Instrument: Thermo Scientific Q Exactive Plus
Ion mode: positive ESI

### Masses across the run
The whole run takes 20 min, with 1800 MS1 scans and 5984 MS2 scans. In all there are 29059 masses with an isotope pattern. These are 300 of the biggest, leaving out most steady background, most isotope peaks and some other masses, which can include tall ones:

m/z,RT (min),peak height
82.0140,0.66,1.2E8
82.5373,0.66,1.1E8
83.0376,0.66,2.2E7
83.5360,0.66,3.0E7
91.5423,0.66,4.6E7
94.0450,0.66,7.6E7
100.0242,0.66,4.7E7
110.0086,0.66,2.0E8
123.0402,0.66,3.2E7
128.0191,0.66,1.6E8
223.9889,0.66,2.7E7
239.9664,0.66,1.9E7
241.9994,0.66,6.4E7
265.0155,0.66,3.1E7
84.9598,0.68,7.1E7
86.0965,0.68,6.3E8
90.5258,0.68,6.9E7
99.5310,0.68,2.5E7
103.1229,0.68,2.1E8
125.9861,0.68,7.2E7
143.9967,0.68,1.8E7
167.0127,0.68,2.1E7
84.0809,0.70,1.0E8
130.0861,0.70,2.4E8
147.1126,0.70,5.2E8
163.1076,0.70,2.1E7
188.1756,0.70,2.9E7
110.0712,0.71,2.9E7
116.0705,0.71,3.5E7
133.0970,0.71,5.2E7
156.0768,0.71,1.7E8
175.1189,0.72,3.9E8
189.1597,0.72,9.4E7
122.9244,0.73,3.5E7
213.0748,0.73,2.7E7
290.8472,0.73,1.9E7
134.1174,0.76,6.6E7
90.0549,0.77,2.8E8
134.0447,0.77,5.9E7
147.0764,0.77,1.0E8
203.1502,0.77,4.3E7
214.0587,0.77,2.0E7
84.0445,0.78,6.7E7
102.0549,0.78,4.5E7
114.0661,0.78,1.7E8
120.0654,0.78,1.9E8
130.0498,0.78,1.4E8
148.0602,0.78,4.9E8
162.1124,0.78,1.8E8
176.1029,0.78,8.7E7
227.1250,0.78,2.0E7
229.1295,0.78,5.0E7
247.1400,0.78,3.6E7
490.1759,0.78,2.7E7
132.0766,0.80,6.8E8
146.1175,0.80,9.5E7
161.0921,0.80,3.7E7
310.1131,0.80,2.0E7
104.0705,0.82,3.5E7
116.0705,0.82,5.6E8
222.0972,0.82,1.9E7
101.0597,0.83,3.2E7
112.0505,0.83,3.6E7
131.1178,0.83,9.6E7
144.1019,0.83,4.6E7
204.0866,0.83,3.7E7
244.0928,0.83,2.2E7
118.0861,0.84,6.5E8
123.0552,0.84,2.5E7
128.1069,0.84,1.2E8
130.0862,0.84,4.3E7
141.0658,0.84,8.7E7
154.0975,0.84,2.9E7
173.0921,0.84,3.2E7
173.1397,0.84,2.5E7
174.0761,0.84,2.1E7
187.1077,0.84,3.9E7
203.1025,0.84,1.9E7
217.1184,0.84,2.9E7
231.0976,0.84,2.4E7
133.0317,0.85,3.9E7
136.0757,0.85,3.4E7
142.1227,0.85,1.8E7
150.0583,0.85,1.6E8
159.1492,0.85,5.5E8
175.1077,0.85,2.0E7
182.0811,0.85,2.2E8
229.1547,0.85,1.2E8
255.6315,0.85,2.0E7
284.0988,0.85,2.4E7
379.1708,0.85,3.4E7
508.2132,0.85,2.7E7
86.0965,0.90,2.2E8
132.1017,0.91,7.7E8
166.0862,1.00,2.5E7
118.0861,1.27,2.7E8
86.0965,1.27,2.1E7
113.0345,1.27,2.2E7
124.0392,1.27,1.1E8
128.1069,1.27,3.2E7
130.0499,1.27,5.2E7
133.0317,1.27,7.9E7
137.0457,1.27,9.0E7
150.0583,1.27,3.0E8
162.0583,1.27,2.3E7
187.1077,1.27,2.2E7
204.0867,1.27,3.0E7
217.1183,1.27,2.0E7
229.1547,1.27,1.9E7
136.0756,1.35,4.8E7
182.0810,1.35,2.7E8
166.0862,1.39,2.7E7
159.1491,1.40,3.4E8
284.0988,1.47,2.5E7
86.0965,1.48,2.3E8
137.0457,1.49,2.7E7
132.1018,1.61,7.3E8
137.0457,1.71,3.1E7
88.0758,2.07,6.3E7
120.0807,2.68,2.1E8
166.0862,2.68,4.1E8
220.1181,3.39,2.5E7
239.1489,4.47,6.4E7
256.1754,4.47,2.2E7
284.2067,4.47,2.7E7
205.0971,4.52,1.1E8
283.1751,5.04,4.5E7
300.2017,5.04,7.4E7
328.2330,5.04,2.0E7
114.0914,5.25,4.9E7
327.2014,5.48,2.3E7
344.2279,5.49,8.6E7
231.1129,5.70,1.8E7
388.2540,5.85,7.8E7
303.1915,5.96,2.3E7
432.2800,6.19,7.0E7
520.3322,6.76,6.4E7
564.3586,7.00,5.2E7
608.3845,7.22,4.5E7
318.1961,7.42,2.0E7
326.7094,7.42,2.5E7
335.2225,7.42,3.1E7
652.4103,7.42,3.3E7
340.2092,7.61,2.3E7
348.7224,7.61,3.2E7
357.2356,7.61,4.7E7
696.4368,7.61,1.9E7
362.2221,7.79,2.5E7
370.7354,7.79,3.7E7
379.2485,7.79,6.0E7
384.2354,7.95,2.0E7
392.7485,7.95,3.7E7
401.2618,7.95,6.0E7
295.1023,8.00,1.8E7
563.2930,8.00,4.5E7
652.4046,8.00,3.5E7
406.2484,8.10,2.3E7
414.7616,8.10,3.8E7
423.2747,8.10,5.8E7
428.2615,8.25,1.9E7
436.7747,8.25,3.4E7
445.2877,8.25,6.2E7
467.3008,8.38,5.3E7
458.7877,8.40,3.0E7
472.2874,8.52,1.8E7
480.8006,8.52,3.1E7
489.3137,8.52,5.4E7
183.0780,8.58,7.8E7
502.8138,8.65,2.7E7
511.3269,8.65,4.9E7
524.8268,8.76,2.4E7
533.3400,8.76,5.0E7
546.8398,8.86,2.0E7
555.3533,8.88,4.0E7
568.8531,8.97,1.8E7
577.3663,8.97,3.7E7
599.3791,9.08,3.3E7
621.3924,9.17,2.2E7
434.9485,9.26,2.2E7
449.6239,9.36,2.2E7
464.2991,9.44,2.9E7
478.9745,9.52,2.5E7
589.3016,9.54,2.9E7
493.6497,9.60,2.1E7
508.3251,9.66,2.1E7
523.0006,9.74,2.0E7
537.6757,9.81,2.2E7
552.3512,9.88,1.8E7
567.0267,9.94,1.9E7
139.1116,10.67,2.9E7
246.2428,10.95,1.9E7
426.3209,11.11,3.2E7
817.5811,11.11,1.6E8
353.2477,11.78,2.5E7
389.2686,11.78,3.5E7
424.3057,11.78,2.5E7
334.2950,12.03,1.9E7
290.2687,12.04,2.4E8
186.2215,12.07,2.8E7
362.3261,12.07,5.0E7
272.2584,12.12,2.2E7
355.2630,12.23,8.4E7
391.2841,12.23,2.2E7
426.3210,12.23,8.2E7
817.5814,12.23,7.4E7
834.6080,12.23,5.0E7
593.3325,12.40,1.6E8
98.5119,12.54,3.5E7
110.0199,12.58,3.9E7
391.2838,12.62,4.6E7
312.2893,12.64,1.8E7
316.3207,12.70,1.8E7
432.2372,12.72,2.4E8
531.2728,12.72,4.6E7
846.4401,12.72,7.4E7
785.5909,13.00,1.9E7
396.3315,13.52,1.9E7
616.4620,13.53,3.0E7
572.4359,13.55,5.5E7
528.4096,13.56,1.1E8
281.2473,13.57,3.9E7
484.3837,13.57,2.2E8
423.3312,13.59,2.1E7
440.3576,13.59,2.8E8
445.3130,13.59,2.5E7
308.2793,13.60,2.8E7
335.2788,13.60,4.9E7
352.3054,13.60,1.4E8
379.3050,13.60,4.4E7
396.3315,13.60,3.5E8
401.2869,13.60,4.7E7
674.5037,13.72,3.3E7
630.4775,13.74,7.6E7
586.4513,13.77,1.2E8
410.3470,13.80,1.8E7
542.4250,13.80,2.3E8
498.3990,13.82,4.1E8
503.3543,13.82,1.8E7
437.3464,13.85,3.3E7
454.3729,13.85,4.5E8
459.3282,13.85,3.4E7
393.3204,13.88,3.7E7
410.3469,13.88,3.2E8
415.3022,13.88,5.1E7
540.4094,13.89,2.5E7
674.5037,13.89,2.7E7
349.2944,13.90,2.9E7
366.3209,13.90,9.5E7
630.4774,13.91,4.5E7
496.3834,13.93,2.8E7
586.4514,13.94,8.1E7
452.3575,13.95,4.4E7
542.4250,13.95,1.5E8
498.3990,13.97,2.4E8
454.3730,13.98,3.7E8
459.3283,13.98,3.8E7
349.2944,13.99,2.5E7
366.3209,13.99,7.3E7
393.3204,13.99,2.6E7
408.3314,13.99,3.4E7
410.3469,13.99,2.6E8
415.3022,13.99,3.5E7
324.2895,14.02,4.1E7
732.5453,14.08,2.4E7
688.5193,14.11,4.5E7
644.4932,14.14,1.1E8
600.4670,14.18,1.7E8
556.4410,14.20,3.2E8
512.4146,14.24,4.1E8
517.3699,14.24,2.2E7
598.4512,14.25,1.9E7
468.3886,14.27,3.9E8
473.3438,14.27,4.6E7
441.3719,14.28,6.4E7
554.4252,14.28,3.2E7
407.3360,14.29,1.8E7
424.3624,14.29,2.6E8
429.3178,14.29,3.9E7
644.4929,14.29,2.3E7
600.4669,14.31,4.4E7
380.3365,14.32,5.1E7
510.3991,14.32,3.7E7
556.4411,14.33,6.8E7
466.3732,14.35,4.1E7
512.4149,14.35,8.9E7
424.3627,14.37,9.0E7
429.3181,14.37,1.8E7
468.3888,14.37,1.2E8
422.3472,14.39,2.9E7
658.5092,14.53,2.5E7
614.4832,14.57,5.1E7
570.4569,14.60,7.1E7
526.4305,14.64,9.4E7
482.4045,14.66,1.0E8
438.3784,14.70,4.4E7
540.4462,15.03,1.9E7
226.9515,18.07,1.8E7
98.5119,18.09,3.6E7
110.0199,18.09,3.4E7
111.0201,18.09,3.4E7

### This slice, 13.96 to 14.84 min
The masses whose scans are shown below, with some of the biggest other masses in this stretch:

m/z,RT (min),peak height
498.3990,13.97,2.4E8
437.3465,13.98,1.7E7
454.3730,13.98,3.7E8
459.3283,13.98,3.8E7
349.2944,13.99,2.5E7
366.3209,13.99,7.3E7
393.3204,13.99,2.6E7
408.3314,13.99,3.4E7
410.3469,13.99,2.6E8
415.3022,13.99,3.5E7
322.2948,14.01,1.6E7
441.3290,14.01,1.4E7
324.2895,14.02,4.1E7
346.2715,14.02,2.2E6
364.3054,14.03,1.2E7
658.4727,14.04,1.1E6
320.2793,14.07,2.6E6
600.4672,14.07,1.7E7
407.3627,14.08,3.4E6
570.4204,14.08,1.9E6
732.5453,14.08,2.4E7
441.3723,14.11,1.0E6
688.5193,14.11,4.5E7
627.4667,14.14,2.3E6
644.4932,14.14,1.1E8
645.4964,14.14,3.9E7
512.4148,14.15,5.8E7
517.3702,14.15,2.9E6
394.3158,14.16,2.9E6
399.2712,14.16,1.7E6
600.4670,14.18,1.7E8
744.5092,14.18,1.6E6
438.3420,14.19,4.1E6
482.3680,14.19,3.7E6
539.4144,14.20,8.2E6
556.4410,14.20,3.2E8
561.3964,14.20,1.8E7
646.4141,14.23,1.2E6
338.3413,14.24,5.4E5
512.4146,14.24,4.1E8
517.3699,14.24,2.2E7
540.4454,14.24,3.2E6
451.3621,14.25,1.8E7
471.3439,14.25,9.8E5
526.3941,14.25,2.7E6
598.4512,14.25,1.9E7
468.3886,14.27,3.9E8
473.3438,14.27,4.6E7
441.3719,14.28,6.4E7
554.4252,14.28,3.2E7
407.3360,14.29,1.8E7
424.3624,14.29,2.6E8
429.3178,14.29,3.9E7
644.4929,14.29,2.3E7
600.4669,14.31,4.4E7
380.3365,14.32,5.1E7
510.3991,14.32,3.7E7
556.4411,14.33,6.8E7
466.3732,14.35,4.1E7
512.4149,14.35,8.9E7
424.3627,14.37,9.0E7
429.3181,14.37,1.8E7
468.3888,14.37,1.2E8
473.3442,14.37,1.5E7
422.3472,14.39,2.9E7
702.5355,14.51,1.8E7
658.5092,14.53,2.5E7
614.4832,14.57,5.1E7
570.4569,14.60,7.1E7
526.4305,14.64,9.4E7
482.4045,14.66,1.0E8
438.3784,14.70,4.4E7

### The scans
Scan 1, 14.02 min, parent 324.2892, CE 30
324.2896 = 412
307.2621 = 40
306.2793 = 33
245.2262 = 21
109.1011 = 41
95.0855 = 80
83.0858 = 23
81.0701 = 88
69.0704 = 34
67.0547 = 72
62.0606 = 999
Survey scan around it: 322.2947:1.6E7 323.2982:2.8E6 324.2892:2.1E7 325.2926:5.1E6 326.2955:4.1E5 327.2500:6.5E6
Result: [M+H]+ of NAE 18:2, C20H37NO2.
Peak formulas, by exact mass:
- m/z 324.2896 precursor
- m/z 109.1011 C8H13+
- m/z 95.0855 C7H11+
- m/z 81.0701 C6H9+
- m/z 67.0547 C5H7+
- m/z 62.0606 C2H8NO+

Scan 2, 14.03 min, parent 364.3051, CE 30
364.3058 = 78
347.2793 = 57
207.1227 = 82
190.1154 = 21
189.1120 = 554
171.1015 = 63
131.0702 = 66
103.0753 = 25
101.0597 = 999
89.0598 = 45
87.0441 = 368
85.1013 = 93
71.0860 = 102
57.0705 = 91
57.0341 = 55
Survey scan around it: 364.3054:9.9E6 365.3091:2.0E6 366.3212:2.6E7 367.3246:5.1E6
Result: C19H42NO5+; most likely C19H38O5 as [M+NH4]+. No structure assigned. Class: Organooxygen compounds.
Ranked candidates for C19H38O5 [M+NH4]+:
- 2-(decoxymethyl)-1,4,7,10-tetraoxacyclododecane, CCCCCCCCCCOCC1COCCOCCOCCO1, p=0.34
- CCCCCCCCCCOCCOCCOCCOCC(C)=O (in silico), p=0.05
- not listed, p=0.61
Peak formulas, by exact mass:
- m/z 364.3058 precursor
- m/z 347.2793 C19H39O5+
- m/z 207.1227 C9H19O5+
- m/z 189.1120 C9H17O4+
- m/z 171.1015 C9H15O3+
- m/z 131.0702 C6H11O3+
- m/z 101.0597 C5H9O2+
- m/z 87.0441 C4H7O2+
- m/z 85.1013 C6H13+
- m/z 71.0860 C5H11+
- m/z 57.0705 C4H9+
- m/z 57.0341 C3H5O+

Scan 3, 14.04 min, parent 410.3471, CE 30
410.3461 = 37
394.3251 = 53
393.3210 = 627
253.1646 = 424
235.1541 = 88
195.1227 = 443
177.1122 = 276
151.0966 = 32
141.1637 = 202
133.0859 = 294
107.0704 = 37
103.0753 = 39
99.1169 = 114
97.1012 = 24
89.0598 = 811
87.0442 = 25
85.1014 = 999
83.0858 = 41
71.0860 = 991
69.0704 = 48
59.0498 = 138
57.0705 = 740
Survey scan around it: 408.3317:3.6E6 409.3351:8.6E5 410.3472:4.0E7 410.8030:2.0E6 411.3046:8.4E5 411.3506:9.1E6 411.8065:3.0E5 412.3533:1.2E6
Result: C21H48NO6+; most likely C21H44O6 as [M+NH4]+. No structure assigned. Class: Organooxygen compounds.
Ranked candidates for C21H44O6 [M+NH4]+:
- CCCCCCCCCCOCCCOCCOCCOCCOCCO (in silico), p=0.06
- CCCCCCCCCCOCC(C)OCCOCCOCCOCCO (in silico), p=0.05
- not listed, p=0.89
Peak formulas, by exact mass:
- m/z 410.3461 precursor
- m/z 393.3210 C21H45O6+
- m/z 253.1646 C11H25O6+
- m/z 195.1227 C8H19O5+
- m/z 141.1637 C10H21+
- m/z 99.1169 C7H15+
- m/z 85.1014 C6H13+
- m/z 83.0858 C6H11+
- m/z 71.0860 C5H11+
- m/z 69.0704 C5H9+
- m/z 59.0498 C3H7O+
- m/z 57.0705 C4H9+

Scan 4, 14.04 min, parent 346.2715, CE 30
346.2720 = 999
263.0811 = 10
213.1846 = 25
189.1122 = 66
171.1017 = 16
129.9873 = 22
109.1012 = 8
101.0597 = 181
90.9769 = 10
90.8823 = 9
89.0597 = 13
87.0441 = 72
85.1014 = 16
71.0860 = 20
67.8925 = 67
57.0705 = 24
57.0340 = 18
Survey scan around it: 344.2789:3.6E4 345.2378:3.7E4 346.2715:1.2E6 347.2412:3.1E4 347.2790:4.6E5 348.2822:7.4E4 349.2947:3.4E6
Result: Appears at about the same time as scan 1, and the two masses fit one molecule, C20H37NO2, as [M+H]+ there and [M+Na]+ here. [M+Na]+ of NAE 18:2, C20H37NO2. This ion alone may not settle the call.
Peak formulas, by exact mass:
- m/z 346.2720 precursor
- m/z 213.1846 C13H25O2+
- m/z 109.1012 C8H13+
- m/z 101.0597 C5H9O2+
- m/z 87.0441 C4H7O2+
- m/z 85.1014 C6H13+
- m/z 71.0860 C5H11+
- m/z 57.0705 C4H9+
- m/z 57.0340 C3H5O+

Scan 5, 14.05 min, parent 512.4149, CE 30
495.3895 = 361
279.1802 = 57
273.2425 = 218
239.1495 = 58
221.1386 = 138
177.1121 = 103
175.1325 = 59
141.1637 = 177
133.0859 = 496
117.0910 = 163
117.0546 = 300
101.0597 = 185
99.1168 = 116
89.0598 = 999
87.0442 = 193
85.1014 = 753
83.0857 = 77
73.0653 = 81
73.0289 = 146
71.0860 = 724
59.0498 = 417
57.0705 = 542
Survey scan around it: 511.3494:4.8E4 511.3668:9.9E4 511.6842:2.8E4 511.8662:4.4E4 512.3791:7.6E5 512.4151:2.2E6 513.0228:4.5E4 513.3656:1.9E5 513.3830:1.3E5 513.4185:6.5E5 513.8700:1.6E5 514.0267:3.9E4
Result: Tentatively Dodecylheptaglycol, CCCCCCCCCCCCOCCOCCOCCOCCOCCOCCOCCO or a related isomer (C26H54O8, [M+NH4]+). Class: Organooxygen compounds.
Peak formulas, by exact mass:
- m/z 495.3895 C26H55O8+
- m/z 279.1802 C13H27O6+
- m/z 273.2425 C16H33O3+
- m/z 239.1495 C10H23O6+
- m/z 221.1386 C10H21O5+
- m/z 177.1121 C8H17O4+
- m/z 175.1325 C9H19O3+
- m/z 141.1637 C10H21+
- m/z 117.0910 C6H13O2+
- m/z 117.0546 C5H9O3+
- m/z 101.0597 C5H9O2+
- m/z 99.1168 C7H15+
- m/z 89.0598 C4H9O2+
- m/z 87.0442 C4H7O2+
- m/z 85.1014 C6H13+
- m/z 83.0857 C6H11+
- m/z 73.0653 C4H9O+
- m/z 73.0289 C3H5O2+
- m/z 71.0860 C5H11+
- m/z 59.0498 C3H7O+
- m/z 57.0705 C4H9+

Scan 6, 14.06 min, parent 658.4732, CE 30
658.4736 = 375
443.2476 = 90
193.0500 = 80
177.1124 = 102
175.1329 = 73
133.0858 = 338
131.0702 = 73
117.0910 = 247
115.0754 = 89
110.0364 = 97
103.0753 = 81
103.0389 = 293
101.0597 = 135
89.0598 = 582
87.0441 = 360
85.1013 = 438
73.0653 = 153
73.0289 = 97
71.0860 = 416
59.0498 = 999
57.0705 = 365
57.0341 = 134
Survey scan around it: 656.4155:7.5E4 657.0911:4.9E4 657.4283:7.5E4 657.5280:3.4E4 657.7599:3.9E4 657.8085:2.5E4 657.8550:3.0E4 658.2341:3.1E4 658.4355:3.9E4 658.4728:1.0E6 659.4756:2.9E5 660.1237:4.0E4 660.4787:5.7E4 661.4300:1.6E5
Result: C32H68NO12+; most likely C32H64O12 as [M+NH4]+. No structure assigned.
Peak formulas, by exact mass:
- m/z 658.4736 precursor
- m/z 443.2476 C19H39O11+
- m/z 193.0500 C10H9O4+
- m/z 177.1124 C8H17O4+
- m/z 175.1329 C9H19O3+
- m/z 131.0702 C6H11O3+
- m/z 117.0910 C6H13O2+
- m/z 115.0754 C6H11O2+
- m/z 103.0753 C5H11O2+
- m/z 103.0389 C4H7O3+
- m/z 101.0597 C5H9O2+
- m/z 89.0598 C4H9O2+
- m/z 87.0441 C4H7O2+
- m/z 85.1013 C6H13+
- m/z 73.0653 C4H9O+
- m/z 73.0289 C3H5O2+
- m/z 71.0860 C5H11+
- m/z 59.0498 C3H7O+
- m/z 57.0705 C4H9+
- m/z 57.0341 C3H5O+

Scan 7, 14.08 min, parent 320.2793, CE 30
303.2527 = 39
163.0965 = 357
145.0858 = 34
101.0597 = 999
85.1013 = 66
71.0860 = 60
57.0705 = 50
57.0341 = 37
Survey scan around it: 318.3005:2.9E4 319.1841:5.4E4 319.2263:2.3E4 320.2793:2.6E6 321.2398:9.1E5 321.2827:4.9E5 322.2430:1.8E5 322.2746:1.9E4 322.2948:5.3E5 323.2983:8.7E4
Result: C17H38NO4+; most likely C17H34O4 as [M+NH4]+. No structure assigned. Class: Organooxygen compounds.
Peak formulas, by exact mass:
- m/z 163.0965 C7H15O4+
- m/z 101.0597 C5H9O2+
- m/z 85.1013 C6H13+
- m/z 71.0860 C5H11+
- m/z 57.0705 C4H9+

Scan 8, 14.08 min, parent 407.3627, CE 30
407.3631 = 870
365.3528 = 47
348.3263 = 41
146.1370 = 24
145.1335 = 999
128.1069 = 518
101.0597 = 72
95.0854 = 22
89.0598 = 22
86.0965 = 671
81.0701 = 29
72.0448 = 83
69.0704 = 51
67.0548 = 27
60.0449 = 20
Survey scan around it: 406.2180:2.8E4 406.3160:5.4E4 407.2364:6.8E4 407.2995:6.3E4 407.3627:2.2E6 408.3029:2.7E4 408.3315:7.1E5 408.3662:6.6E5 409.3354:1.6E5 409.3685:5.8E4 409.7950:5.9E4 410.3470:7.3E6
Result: C25H47N2O2+; most likely C25H46N2O2 as [M+H]+. No structure assigned. Class: Carboximidic acids and derivatives.
Peak formulas, by exact mass:
- m/z 407.3631 precursor
- m/z 365.3528 C23H45N2O+
- m/z 348.3263 C23H42NO+
- m/z 145.1335 C7H17N2O+
- m/z 128.1069 C7H14NO+
- m/z 101.0597 C5H9O2+
- m/z 86.0965 C5H12N+
- m/z 72.0448 C3H6NO+
- m/z 69.0704 C5H9+

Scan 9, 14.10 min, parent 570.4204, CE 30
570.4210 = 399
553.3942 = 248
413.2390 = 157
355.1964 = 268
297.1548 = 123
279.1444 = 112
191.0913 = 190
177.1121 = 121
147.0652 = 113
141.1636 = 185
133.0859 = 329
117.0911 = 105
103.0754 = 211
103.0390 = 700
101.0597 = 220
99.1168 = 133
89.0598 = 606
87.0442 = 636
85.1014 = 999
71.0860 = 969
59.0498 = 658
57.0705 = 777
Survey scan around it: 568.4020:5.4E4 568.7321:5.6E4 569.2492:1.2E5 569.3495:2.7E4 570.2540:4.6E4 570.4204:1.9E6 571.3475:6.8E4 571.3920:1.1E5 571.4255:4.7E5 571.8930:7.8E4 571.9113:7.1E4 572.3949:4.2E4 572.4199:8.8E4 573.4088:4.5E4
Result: C28H60NO10+; most likely C28H56O10 as [M+NH4]+. No structure assigned.
Peak formulas, by exact mass:
- m/z 570.4210 precursor
- m/z 553.3942 C28H57O10+
- m/z 413.2390 C18H37O10+
- m/z 355.1964 C15H31O9+
- m/z 297.1548 C12H25O8+
- m/z 279.1444 C12H23O7+
- m/z 191.0913 C8H15O5+
- m/z 177.1121 C8H17O4+
- m/z 147.0652 C6H11O4+
- m/z 141.1636 C10H21+
- m/z 117.0911 C6H13O2+
- m/z 103.0754 C5H11O2+
- m/z 103.0390 C4H7O3+
- m/z 101.0597 C5H9O2+
- m/z 99.1168 C7H15+
- m/z 89.0598 C4H9O2+
- m/z 87.0442 C4H7O2+
- m/z 85.1014 C6H13+
- m/z 71.0860 C5H11+
- m/z 59.0498 C3H7O+
- m/z 57.0705 C4H9+

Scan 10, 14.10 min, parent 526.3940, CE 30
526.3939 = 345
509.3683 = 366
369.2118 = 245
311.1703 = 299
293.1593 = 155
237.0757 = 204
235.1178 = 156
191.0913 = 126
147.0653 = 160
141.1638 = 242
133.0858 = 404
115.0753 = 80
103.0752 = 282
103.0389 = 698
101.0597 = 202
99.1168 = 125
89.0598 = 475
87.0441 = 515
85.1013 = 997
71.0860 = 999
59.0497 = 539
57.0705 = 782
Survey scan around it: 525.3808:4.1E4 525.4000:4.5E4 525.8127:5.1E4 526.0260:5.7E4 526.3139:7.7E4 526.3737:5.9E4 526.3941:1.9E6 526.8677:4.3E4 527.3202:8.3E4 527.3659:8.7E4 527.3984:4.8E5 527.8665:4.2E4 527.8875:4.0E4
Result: C26H56NO9+; most likely C26H52O9 as [M+NH4]+. No structure assigned. Class: Carboxylic acids and derivatives.
Peak formulas, by exact mass:
- m/z 526.3939 precursor
- m/z 509.3683 C26H53O9+
- m/z 369.2118 C16H33O9+
- m/z 311.1703 C13H27O8+
- m/z 235.1178 C10H19O6+
- m/z 191.0913 C8H15O5+
- m/z 147.0653 C6H11O4+
- m/z 141.1638 C10H21+
- m/z 115.0753 C6H11O2+
- m/z 103.0752 C5H11O2+
- m/z 103.0389 C4H7O3+
- m/z 101.0597 C5H9O2+
- m/z 99.1168 C7H15+
- m/z 89.0598 C4H9O2+
- m/z 87.0441 C4H7O2+
- m/z 85.1013 C6H13+
- m/z 71.0860 C5H11+
- m/z 59.0497 C3H7O+
- m/z 57.0705 C4H9+

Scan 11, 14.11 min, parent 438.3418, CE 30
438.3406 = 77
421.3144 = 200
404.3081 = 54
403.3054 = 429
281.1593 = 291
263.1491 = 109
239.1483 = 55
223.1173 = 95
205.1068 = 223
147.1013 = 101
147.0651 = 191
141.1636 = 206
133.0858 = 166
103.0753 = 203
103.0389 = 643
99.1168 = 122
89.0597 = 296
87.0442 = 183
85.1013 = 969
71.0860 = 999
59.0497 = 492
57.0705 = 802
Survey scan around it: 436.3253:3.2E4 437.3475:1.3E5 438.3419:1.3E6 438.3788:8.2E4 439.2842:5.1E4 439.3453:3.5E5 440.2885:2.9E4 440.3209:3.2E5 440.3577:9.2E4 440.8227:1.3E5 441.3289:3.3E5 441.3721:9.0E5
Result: C22H48NO7+; most likely C22H44O7 as [M+NH4]+. No structure assigned.
Peak formulas, by exact mass:
- m/z 438.3406 precursor
- m/z 421.3144 C22H45O7+
- m/z 403.3054 C22H43O6+
- m/z 281.1593 C12H25O7+
- m/z 239.1483 C10H23O6+
- m/z 223.1173 C9H19O6+
- m/z 205.1068 C9H17O5+
- m/z 147.1013 C7H15O3+
- m/z 147.0651 C6H11O4+
- m/z 141.1636 C10H21+
- m/z 103.0753 C5H11O2+
- m/z 103.0389 C4H7O3+
- m/z 99.1168 C7H15+
- m/z 89.0597 C4H9O2+
- m/z 87.0442 C4H7O2+
- m/z 85.1013 C6H13+
- m/z 71.0860 C5H11+
- m/z 59.0497 C3H7O+
- m/z 57.0705 C4H9+

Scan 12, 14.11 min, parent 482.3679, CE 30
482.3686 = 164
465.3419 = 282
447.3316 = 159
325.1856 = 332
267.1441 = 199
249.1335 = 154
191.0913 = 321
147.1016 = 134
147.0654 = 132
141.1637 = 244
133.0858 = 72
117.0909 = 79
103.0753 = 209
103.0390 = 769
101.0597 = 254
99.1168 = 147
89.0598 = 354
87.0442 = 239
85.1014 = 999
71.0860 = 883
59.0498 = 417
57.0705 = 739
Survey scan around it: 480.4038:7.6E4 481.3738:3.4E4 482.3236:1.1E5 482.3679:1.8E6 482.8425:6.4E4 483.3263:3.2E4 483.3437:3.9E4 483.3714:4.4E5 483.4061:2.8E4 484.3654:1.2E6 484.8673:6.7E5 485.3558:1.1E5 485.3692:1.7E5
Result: C24H52NO8+; most likely C24H48O8 as [M+NH4]+. No structure assigned. Class: Carboxylic acids and derivatives.
Peak formulas, by exact mass:
- m/z 482.3686 precursor
- m/z 465.3419 C24H49O8+
- m/z 447.3316 C24H47O7+
- m/z 325.1856 C14H29O8+
- m/z 267.1441 C11H23O7+
- m/z 249.1335 C11H21O6+
- m/z 191.0913 C8H15O5+
- m/z 147.1016 C7H15O3+
- m/z 147.0654 C6H11O4+
- m/z 141.1637 C10H21+
- m/z 117.0909 C6H13O2+
- m/z 103.0753 C5H11O2+
- m/z 103.0390 C4H7O3+
- m/z 101.0597 C5H9O2+
- m/z 99.1168 C7H15+
- m/z 89.0598 C4H9O2+
- m/z 87.0442 C4H7O2+
- m/z 85.1014 C6H13+
- m/z 71.0860 C5H11+
- m/z 59.0498 C3H7O+
- m/z 57.0705 C4H9+

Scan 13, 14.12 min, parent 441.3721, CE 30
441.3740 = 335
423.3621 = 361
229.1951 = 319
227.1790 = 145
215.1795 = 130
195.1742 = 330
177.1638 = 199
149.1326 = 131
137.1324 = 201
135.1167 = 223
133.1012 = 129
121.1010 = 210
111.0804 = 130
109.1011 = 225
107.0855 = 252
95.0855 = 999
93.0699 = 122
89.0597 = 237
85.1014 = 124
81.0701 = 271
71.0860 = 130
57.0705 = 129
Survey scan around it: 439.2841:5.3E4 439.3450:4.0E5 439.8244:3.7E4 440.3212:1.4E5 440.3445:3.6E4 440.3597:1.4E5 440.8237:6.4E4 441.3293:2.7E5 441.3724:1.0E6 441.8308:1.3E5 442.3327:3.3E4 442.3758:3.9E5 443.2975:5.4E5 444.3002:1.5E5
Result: C30H49O2+; most likely C30H48O2 as [M+H]+. No structure assigned. Class: Prenol lipids.
Ranked candidates:
- Soyaspongenol C, CC1(C)C=CC2(C)CCC3(C)C(=CCC4C5(C)CCC(O)C(C)(CO)C5CCC43C)C2C1 as [M+H]+, p=0.23
- soyasapogenol B, CC1(C)CC(O)C2(C)CCC3(C)C(=CCC4C5(C)CCC(O)C(C)(CO)C5CCC43C)C2C1 as [M+H-H2O]+, p=0.08
- CC1C(=O)CCC2C1(C)CCC1C2(C)CCC2(C)C3CC(C)(CO)CCC3(CO)CCC12C as [M+H-H2O]+, p=0.03
- not listed, p=0.66
Peak formulas, by exact mass:
- m/z 441.3740 precursor
- m/z 423.3621 C30H47O+
- m/z 229.1951 C17H25+
- m/z 227.1790 C17H23+
- m/z 215.1795 C16H23+
- m/z 195.1742 C13H23O+
- m/z 177.1638 C13H21+
- m/z 149.1326 C11H17+
- m/z 137.1324 C10H17+
- m/z 135.1167 C10H15+
- m/z 121.1010 C9H13+
- m/z 111.0804 C7H11O+
- m/z 109.1011 C8H13+
- m/z 107.0855 C8H11+
- m/z 95.0855 C7H11+
- m/z 93.0699 C7H9+
- m/z 85.1014 C6H13+
- m/z 81.0701 C6H9+
- m/z 71.0860 C5H11+
- m/z 57.0705 C4H9+

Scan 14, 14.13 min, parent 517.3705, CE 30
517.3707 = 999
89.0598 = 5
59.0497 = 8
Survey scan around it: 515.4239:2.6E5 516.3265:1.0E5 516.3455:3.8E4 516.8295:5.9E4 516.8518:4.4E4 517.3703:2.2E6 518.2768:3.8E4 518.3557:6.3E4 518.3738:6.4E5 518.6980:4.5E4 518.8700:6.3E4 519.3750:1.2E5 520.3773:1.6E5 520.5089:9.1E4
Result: Elutes with scan 5, and together they fit one molecule, C26H54O8, as [M+NH4]+ there and [M+Na]+ here. That would make the ion C26H54NaO8+.
Peak formulas, by exact mass:
- m/z 517.3707 precursor
- m/z 89.0598 C4H9O2+
- m/z 59.0497 C3H7O+

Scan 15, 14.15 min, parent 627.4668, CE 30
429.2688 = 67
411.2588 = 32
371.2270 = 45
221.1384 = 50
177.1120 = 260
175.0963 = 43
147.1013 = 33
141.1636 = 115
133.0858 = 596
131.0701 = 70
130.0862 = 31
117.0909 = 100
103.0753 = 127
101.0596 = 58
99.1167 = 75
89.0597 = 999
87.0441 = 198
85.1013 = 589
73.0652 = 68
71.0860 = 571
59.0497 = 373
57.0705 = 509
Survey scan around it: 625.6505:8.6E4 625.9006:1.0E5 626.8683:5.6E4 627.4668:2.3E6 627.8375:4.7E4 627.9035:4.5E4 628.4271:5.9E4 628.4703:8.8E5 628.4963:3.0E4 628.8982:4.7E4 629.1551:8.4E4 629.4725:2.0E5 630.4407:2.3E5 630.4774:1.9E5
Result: C32H67O11+; most likely C32H66O11 as [M+H]+. No structure assigned. Class: Organooxygen compounds.
Ranked candidates for C32H66O11 [M+H]+:
- CCCCCCCCCCCCOCCOCCOCCOCCOCCOCCOCCOCCOCCOCCO, p=0.50
- CC(C)CC(C)CC(CC(C)C)OCCOCCOCCOCCOCCOCCOCCOCCOCCOCCO, p=0.05
- not listed, p=0.45
Peak formulas, by exact mass:
- m/z 429.2688 C19H41O10+
- m/z 371.2270 C16H35O9+
- m/z 221.1384 C10H21O5+
- m/z 177.1120 C8H17O4+
- m/z 175.0963 C8H15O4+
- m/z 141.1636 C10H21+
- m/z 131.0701 C6H11O3+
- m/z 117.0909 C6H13O2+
- m/z 103.0753 C5H11O2+
- m/z 101.0596 C5H9O2+
- m/z 99.1167 C7H15+
- m/z 89.0597 C4H9O2+
- m/z 87.0441 C4H7O2+
- m/z 85.1013 C6H13+
- m/z 73.0652 C4H9O+
- m/z 71.0860 C5H11+
- m/z 59.0497 C3H7O+
- m/z 57.0705 C4H9+

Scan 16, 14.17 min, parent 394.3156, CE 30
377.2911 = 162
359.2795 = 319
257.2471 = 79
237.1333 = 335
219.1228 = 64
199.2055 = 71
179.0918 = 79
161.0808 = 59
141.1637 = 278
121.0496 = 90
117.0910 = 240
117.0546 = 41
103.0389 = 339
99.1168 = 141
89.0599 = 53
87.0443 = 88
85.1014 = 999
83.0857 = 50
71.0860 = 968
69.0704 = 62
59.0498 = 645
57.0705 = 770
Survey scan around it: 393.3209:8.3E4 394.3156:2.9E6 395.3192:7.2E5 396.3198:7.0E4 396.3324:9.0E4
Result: C20H44NO6+; most likely C20H40O6 as [M+NH4]+. No structure assigned.
Peak formulas, by exact mass:
- m/z 377.2911 C20H41O6+
- m/z 359.2795 C20H39O5+
- m/z 257.2471 C16H33O2+
- m/z 237.1333 C10H21O6+
- m/z 199.2055 C13H27O+
- m/z 179.0918 C7H15O5+
- m/z 161.0808 C7H13O4+
- m/z 141.1637 C10H21+
- m/z 121.0496 C4H9O4+
- m/z 117.0910 C6H13O2+
- m/z 117.0546 C5H9O3+
- m/z 103.0389 C4H7O3+
- m/z 99.1168 C7H15+
- m/z 89.0599 C4H9O2+
- m/z 87.0443 C4H7O2+
- m/z 85.1014 C6H13+
- m/z 83.0857 C6H11+
- m/z 71.0860 C5H11+
- m/z 69.0704 C5H9+
- m/z 59.0498 C3H7O+
- m/z 57.0705 C4H9+

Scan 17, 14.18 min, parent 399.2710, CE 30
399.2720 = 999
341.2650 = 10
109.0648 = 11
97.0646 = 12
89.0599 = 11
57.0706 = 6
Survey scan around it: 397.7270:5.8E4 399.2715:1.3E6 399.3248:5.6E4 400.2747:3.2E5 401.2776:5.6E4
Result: Comes out with scan 16, and the two masses fit one molecule, C20H40O6, as [M+NH4]+ there and [M+Na]+ here. So this ion is probably C20H40NaO6+.
Peak formulas, by exact mass:
- m/z 399.2720 precursor
- m/z 341.2650 C18H38NaO4+
- m/z 109.0648 C7H9O+
- m/z 97.0646 C6H9O+
- m/z 89.0599 C4H9O2+
- m/z 57.0706 C4H9+

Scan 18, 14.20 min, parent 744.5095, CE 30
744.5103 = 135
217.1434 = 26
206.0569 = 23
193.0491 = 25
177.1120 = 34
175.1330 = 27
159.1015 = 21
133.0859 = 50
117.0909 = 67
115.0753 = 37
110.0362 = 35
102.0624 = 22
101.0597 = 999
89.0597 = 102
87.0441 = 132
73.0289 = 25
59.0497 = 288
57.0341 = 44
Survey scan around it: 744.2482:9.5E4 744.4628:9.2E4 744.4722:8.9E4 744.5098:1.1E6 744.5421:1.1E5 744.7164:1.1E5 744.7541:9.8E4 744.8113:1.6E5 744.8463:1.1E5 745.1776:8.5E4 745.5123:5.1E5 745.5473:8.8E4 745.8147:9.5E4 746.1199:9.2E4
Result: Ranked ion formulas (unconfirmed): C36H74NO14+, score 0.45. Small ions: 117.0909 C6H13O2+, 101.0597 C5H9O2+, 89.0597 C4H9O2+, 87.0441 C4H7O2+, 59.0497 C3H7O+.

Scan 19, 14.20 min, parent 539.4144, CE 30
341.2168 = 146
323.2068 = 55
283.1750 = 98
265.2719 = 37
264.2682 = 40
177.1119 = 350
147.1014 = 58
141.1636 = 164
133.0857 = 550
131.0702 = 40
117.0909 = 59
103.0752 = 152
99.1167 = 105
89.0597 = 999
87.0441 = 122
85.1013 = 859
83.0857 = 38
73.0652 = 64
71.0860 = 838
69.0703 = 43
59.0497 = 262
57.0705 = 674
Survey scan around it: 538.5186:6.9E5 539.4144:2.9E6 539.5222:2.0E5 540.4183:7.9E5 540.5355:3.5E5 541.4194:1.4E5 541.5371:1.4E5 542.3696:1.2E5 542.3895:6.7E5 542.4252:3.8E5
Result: Tentatively Octaethylene glycol monododecyl ether, CCCCCCCCCCCCOCCOCCOCCOCCOCCOCCOCCOCCO or a related isomer (C28H58O9, [M+H]+).
Peak formulas, by exact mass:
- m/z 341.2168 C15H33O8+
- m/z 323.2068 C15H31O7+
- m/z 283.1750 C12H27O7+
- m/z 177.1119 C8H17O4+
- m/z 147.1014 C7H15O3+
- m/z 141.1636 C10H21+
- m/z 131.0702 C6H11O3+
- m/z 117.0909 C6H13O2+
- m/z 103.0752 C5H11O2+
- m/z 99.1167 C7H15+
- m/z 89.0597 C4H9O2+
- m/z 87.0441 C4H7O2+
- m/z 85.1013 C6H13+
- m/z 73.0652 C4H9O+
- m/z 71.0860 C5H11+
- m/z 69.0703 C5H9+
- m/z 59.0497 C3H7O+
- m/z 57.0705 C4H9+

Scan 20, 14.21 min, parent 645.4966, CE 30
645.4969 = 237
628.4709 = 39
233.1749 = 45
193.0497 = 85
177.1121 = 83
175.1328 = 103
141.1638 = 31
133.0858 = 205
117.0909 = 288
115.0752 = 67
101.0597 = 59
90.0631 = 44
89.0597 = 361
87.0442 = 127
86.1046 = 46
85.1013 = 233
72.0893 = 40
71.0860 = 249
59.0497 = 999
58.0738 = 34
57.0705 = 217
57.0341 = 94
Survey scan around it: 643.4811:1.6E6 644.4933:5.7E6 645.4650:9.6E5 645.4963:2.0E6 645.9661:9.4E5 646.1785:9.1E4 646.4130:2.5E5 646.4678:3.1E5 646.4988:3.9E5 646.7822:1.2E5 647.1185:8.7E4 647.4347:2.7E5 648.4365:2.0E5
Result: C32H70NO11+; most likely C32H66O11 as [M+NH4]+. No structure assigned. Class: Organooxygen compounds. What was isolated is the M+1 isotope of that ion.

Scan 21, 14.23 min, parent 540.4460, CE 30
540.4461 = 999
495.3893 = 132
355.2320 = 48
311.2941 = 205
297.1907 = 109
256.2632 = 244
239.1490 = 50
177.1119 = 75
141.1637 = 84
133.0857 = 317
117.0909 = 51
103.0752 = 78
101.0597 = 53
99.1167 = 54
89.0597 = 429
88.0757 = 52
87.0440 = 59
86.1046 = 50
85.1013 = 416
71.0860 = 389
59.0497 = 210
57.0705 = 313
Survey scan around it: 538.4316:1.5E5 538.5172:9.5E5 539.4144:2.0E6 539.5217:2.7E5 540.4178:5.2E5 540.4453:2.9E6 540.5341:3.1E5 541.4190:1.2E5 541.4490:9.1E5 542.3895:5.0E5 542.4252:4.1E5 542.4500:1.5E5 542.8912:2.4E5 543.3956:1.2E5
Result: Composition C28H62NO8+; not identified further. Class: Organooxygen compounds.
Peak formulas, by exact mass:
- m/z 540.4461 precursor
- m/z 495.3893 C26H55O8+
- m/z 355.2320 C16H35O8+
- m/z 297.1907 C13H29O7+
- m/z 256.2632 C16H34NO+
- m/z 239.1490 C10H23O6+
- m/z 141.1637 C10H21+
- m/z 117.0909 C6H13O2+
- m/z 103.0752 C5H11O2+
- m/z 101.0597 C5H9O2+
- m/z 99.1167 C7H15+
- m/z 87.0440 C4H7O2+
- m/z 85.1013 C6H13+
- m/z 71.0860 C5H11+
- m/z 59.0497 C3H7O+
- m/z 57.0705 C4H9+

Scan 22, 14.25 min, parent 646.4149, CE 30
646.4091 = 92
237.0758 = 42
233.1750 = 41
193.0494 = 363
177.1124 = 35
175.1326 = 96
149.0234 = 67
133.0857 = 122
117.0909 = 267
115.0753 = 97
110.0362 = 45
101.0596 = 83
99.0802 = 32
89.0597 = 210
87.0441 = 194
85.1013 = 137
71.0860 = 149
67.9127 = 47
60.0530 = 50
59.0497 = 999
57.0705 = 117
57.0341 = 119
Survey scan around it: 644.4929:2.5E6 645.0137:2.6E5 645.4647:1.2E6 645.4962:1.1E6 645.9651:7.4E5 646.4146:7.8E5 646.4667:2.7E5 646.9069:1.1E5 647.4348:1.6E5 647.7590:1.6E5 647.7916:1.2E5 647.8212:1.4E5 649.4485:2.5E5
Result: Small ions: 117.0909 C6H13O2+, 115.0753 C6H11O2+, 101.0596 C5H9O2+, 89.0597 C4H9O2+, 87.0441 C4H7O2+, 85.1013 C6H13+, 71.0860 C5H11+, 59.0497 C3H7O+, 57.0705 C4H9+, 57.0341 C3H5O+. Commonly read as 89.0597 (polyethylene glycol unit), though other structures fit. The spectrum may be mixed.

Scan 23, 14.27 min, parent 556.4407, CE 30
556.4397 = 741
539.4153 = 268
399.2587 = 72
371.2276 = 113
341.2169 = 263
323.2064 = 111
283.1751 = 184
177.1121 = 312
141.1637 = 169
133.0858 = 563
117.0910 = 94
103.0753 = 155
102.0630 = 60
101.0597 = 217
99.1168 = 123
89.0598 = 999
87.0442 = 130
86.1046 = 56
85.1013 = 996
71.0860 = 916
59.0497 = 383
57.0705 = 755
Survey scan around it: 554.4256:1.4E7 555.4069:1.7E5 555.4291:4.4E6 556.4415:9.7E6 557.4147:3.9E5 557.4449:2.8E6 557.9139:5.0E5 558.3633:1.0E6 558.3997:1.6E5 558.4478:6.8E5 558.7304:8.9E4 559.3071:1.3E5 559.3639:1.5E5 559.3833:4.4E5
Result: Appears at about the same time as scan 19, and the two masses fit one molecule, C28H58O9, as [M+H]+ there and [M+NH4]+ here. So this ion is probably C28H62NO9+.
Ranked candidates for C28H58O9 [M+NH4]+:
- CCCCCCCCCCOCC(C)OCC(C)OCCOCCOCCOCCOCCOCCO, p=0.43
- Octaethylene glycol monododecyl ether, CCCCCCCCCCCCOCCOCCOCCOCCOCCOCCOCCOCCO, p=0.05
- not listed, p=0.52
Peak formulas, by exact mass:
- m/z 556.4397 precursor
- m/z 539.4153 C28H59O9+
- m/z 399.2587 C18H39O9+
- m/z 371.2276 C16H35O9+
- m/z 341.2169 C15H33O8+
- m/z 283.1751 C12H27O7+
- m/z 177.1121 C8H17O4+
- m/z 141.1637 C10H21+
- m/z 117.0910 C6H13O2+
- m/z 103.0753 C5H11O2+
- m/z 101.0597 C5H9O2+
- m/z 99.1168 C7H15+
- m/z 89.0598 C4H9O2+
- m/z 87.0442 C4H7O2+
- m/z 85.1013 C6H13+
- m/z 71.0860 C5H11+
- m/z 59.0497 C3H7O+
- m/z 57.0705 C4H9+

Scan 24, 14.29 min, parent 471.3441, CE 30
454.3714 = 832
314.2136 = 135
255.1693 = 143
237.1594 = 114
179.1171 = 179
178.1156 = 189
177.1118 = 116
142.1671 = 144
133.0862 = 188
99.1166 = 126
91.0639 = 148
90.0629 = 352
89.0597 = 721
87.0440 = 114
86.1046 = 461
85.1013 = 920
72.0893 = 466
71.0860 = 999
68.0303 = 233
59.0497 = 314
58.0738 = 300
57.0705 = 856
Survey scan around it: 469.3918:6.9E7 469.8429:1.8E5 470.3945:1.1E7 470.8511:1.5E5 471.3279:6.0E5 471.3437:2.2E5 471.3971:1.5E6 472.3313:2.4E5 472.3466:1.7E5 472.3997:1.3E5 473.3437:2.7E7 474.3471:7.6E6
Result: Small ions: 99.1166 C7H15+, 89.0597 C4H9O2+, 87.0440 C4H7O2+, 85.1013 C6H13+, 71.0860 C5H11+, 59.0497 C3H7O+, 57.0705 C4H9+. Commonly read as 89.0597 (polyethylene glycol unit), though other structures fit. The spectrum may be mixed.

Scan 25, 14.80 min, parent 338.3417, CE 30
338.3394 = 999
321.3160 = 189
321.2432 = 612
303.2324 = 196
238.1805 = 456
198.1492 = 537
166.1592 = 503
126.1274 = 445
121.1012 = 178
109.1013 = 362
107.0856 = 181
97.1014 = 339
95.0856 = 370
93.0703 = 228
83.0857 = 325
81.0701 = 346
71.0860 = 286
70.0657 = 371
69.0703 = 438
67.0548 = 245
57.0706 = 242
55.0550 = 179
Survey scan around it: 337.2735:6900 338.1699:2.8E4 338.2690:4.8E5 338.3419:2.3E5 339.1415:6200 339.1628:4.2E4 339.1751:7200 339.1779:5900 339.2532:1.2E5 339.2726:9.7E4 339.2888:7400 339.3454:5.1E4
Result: Composition C22H44NO+; not identified further. The spectrum may be mixed.
Peak formulas, by exact mass:
- m/z 338.3394 precursor
- m/z 321.3160 C22H41O+
- m/z 166.1592 C11H20N+
- m/z 126.1274 C8H16N+
- m/z 121.1012 C9H13+
- m/z 109.1013 C8H13+
- m/z 107.0856 C8H11+
- m/z 97.1014 C7H13+
- m/z 95.0856 C7H11+
- m/z 93.0703 C7H9+
- m/z 83.0857 C6H11+
- m/z 81.0701 C6H9+
- m/z 71.0860 C5H11+
- m/z 70.0657 C4H8N+
- m/z 69.0703 C5H9+
- m/z 67.0548 C5H7+
- m/z 57.0706 C4H9+
- m/z 55.0550 C4H7+

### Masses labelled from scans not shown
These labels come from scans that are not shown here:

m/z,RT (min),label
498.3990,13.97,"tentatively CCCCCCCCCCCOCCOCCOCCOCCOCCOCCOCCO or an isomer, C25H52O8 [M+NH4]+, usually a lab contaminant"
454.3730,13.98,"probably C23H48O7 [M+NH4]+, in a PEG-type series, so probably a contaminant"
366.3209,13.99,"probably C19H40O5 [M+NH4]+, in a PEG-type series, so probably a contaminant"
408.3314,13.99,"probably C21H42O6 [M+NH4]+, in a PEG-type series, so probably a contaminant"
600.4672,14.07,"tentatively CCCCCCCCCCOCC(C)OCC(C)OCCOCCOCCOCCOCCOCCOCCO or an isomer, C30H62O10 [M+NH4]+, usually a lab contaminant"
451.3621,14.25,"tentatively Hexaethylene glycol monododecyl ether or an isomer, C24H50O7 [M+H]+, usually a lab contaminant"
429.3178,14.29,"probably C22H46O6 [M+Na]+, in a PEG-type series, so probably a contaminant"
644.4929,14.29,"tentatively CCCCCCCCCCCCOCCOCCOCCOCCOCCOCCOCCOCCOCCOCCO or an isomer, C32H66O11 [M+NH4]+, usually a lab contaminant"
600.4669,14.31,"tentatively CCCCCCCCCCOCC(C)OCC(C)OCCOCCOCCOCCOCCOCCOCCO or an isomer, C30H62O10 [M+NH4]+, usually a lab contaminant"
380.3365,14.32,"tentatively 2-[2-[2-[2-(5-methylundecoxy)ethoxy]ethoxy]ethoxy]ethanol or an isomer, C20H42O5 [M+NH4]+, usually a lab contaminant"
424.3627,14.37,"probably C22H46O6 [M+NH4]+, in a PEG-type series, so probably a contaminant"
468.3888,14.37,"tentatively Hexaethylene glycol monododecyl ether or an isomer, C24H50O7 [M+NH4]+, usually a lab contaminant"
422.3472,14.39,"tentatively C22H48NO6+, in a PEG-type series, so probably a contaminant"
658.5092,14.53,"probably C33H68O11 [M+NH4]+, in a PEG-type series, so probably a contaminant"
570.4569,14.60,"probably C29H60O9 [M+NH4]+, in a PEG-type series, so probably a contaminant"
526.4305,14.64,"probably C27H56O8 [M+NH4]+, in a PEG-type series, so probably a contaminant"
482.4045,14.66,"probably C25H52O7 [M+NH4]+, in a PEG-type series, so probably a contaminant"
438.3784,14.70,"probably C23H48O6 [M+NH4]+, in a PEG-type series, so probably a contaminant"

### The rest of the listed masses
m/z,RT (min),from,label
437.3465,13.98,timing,"probably [M+H]+ of the molecule that gives 454.3730 (C23H48O7), in a PEG-type series, so probably a contaminant"
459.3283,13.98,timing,"probably [M+Na]+ of the molecule that gives 454.3730 (C23H48O7), in a PEG-type series, so probably a contaminant"
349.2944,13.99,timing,"probably [M+H]+ of the molecule that gives 366.3209 (C19H40O5), in a PEG-type series, so probably a contaminant"
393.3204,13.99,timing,"probably [M+H]+ of the molecule that gives 410.3469 (C21H44O6), in a PEG-type series, so probably a contaminant"
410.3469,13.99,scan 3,"probably C21H44O6 [M+NH4]+, in a PEG-type series, so probably a contaminant"
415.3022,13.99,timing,"probably [M+Na]+ of the molecule that gives 410.3469 (C21H44O6), in a PEG-type series, so probably a contaminant"
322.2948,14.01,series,"probably a PEG-type polymer or detergent, one of a series 44.026 Da apart in neutral mass"
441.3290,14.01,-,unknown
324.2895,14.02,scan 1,"NAE 18:2, C20H37NO2 [M+H]+"
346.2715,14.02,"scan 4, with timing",probably [M+Na]+ of the molecule that gives 324.2895 (NAE 18:2)
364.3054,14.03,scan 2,"probably C19H38O5 [M+NH4]+, in a PEG-type series, so probably a contaminant"
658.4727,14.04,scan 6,probably C32H64O12 [M+NH4]+
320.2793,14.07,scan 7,probably C17H34O4 [M+NH4]+
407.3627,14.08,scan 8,probably C25H46N2O2 [M+H]+
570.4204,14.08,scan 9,probably C28H56O10 [M+NH4]+
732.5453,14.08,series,"probably a PEG-type polymer or detergent, one of a series 44.026 Da apart in neutral mass"
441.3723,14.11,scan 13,probably C30H48O2 [M+H]+
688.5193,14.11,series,"probably a PEG-type polymer or detergent, one of a series 44.026 Da apart in neutral mass"
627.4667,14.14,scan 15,probably C32H66O11 [M+H]+
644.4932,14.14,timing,probably [M+NH4]+ of the molecule that gives 627.4667 (C32H66O11)
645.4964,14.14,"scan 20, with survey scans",probably an isotope peak of 644.4932
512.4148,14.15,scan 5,"tentatively Dodecylheptaglycol or an isomer, C26H54O8 [M+NH4]+, usually a lab contaminant"
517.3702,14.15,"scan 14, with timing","probably [M+Na]+ of the molecule that gives 512.4148 (tentatively Dodecylheptaglycol or an isomer), usually a lab contaminant"
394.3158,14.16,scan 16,probably C20H40O6 [M+NH4]+
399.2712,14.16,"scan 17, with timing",probably [M+Na]+ of the molecule that gives 394.3158 (C20H40O6)
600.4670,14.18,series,"probably a PEG-type polymer or detergent, one of a series 44.026 Da apart in neutral mass"
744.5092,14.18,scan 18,unknown
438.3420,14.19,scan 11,probably C22H44O7 [M+NH4]+
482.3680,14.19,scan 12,probably C24H48O8 [M+NH4]+
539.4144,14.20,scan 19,"tentatively Octaethylene glycol monododecyl ether or an isomer, C28H58O9 [M+H]+, usually a lab contaminant"
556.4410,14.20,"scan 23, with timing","probably [M+NH4]+ of the molecule that gives 539.4144 (tentatively Octaethylene glycol monododecyl ether or an isomer), usually a lab contaminant"
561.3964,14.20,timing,"probably [M+Na]+ of the molecule that gives 539.4144 (tentatively Octaethylene glycol monododecyl ether or an isomer), usually a lab contaminant"
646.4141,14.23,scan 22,unknown
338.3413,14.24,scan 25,C22H44NO+ (the spectrum may be mixed)
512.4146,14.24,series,"probably a PEG-type polymer or detergent, one of a series 44.026 Da apart in neutral mass"
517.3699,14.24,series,"probably a PEG-type polymer or detergent, one of a series 44.026 Da apart in neutral mass"
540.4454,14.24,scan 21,C28H62NO8+
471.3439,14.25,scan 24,unknown
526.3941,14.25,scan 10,probably C26H52O9 [M+NH4]+
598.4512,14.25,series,"probably a PEG-type polymer or detergent, one of a series 44.026 Da apart in neutral mass"
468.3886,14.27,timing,"probably [M+NH4]+ of the molecule that gives 451.3621 (tentatively Hexaethylene glycol monododecyl ether or an isomer), usually a lab contaminant"
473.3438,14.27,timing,"probably [M+Na]+ of the molecule that gives 451.3621 (tentatively Hexaethylene glycol monododecyl ether or an isomer), usually a lab contaminant"
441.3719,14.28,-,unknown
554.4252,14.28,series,"probably a PEG-type polymer or detergent, one of a series 44.026 Da apart in neutral mass"
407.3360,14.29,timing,"probably [M+H]+ of the molecule that gives 429.3178 (C22H46O6), in a PEG-type series, so probably a contaminant"
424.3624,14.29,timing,"probably [M+NH4]+ of the molecule that gives 429.3178 (C22H46O6), in a PEG-type series, so probably a contaminant"
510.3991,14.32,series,"probably a PEG-type polymer or detergent, one of a series 44.026 Da apart in neutral mass"
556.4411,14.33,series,"probably a PEG-type polymer or detergent, one of a series 44.026 Da apart in neutral mass"
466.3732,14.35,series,"probably a PEG-type polymer or detergent, one of a series 44.026 Da apart in neutral mass"
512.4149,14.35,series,"probably a PEG-type polymer or detergent, one of a series 44.026 Da apart in neutral mass"
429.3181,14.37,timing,"probably [M+Na]+ of the molecule that gives 424.3627 (C22H46O6), in a PEG-type series, so probably a contaminant"
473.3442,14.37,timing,"probably [M+Na]+ of the molecule that gives 468.3888 (tentatively Hexaethylene glycol monododecyl ether or an isomer), usually a lab contaminant"
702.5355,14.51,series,"probably a PEG-type polymer or detergent, one of a series 44.026 Da apart in neutral mass"
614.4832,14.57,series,"probably a PEG-type polymer or detergent, one of a series 44.026 Da apart in neutral mass"

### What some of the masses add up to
- At 13.98 min, 3 masses probably come from one molecule, C23H48O7, in a PEG-type series, so probably a contaminant: 454.3730 [M+NH4]+, 437.3465 [M+H]+ and 459.3283 [M+Na]+.
- At 13.99 min, 3 masses probably come from one molecule, C21H44O6, in a PEG-type series, so probably a contaminant: 410.3469 [M+NH4]+, 393.3204 [M+H]+ and 415.3022 [M+Na]+.
- At 13.99 min, 2 masses probably come from one molecule, C19H40O5, in a PEG-type series, so probably a contaminant: 366.3209 [M+NH4]+ and 349.2944 [M+H]+.
- At 14.02 min, 2 masses probably come from one molecule, NAE 18:2 (C20H37NO2): 324.2895 [M+H]+ and 346.2715 [M+Na]+.
- At 14.14 min, 2 masses probably come from one molecule, C32H66O11: 627.4667 [M+H]+ and 644.4932 [M+NH4]+.
- At 14.15 min, 2 masses probably come from one molecule, tentatively Dodecylheptaglycol or an isomer (C26H54O8), usually a lab contaminant: 512.4148 [M+NH4]+ and 517.3702 [M+Na]+.
- At 14.16 min, 2 masses probably come from one molecule, C20H40O6: 394.3158 [M+NH4]+ and 399.2712 [M+Na]+.
- At 14.20 min, 3 masses probably come from one molecule, tentatively Octaethylene glycol monododecyl ether or an isomer (C28H58O9), usually a lab contaminant: 539.4144 [M+H]+, 561.3964 [M+Na]+ and 556.4410 [M+NH4]+.
- At 14.25 min, 3 masses probably come from one molecule, tentatively Hexaethylene glycol monododecyl ether or an isomer (C24H50O7), usually a lab contaminant: 451.3621 [M+H]+, 473.3438 [M+Na]+ and 468.3886 [M+NH4]+.
- At 14.29 min, 3 masses probably come from one molecule, C22H46O6, in a PEG-type series, so probably a contaminant: 429.3178 [M+Na]+, 407.3360 [M+H]+ and 424.3624 [M+NH4]+.
- At 14.37 min, 2 masses probably come from one molecule, tentatively Hexaethylene glycol monododecyl ether or an isomer (C24H50O7), usually a lab contaminant: 468.3888 [M+NH4]+ and 473.3442 [M+Na]+.
- At 14.37 min, 2 masses probably come from one molecule, C22H46O6, in a PEG-type series, so probably a contaminant: 424.3627 [M+NH4]+ and 429.3181 [M+Na]+.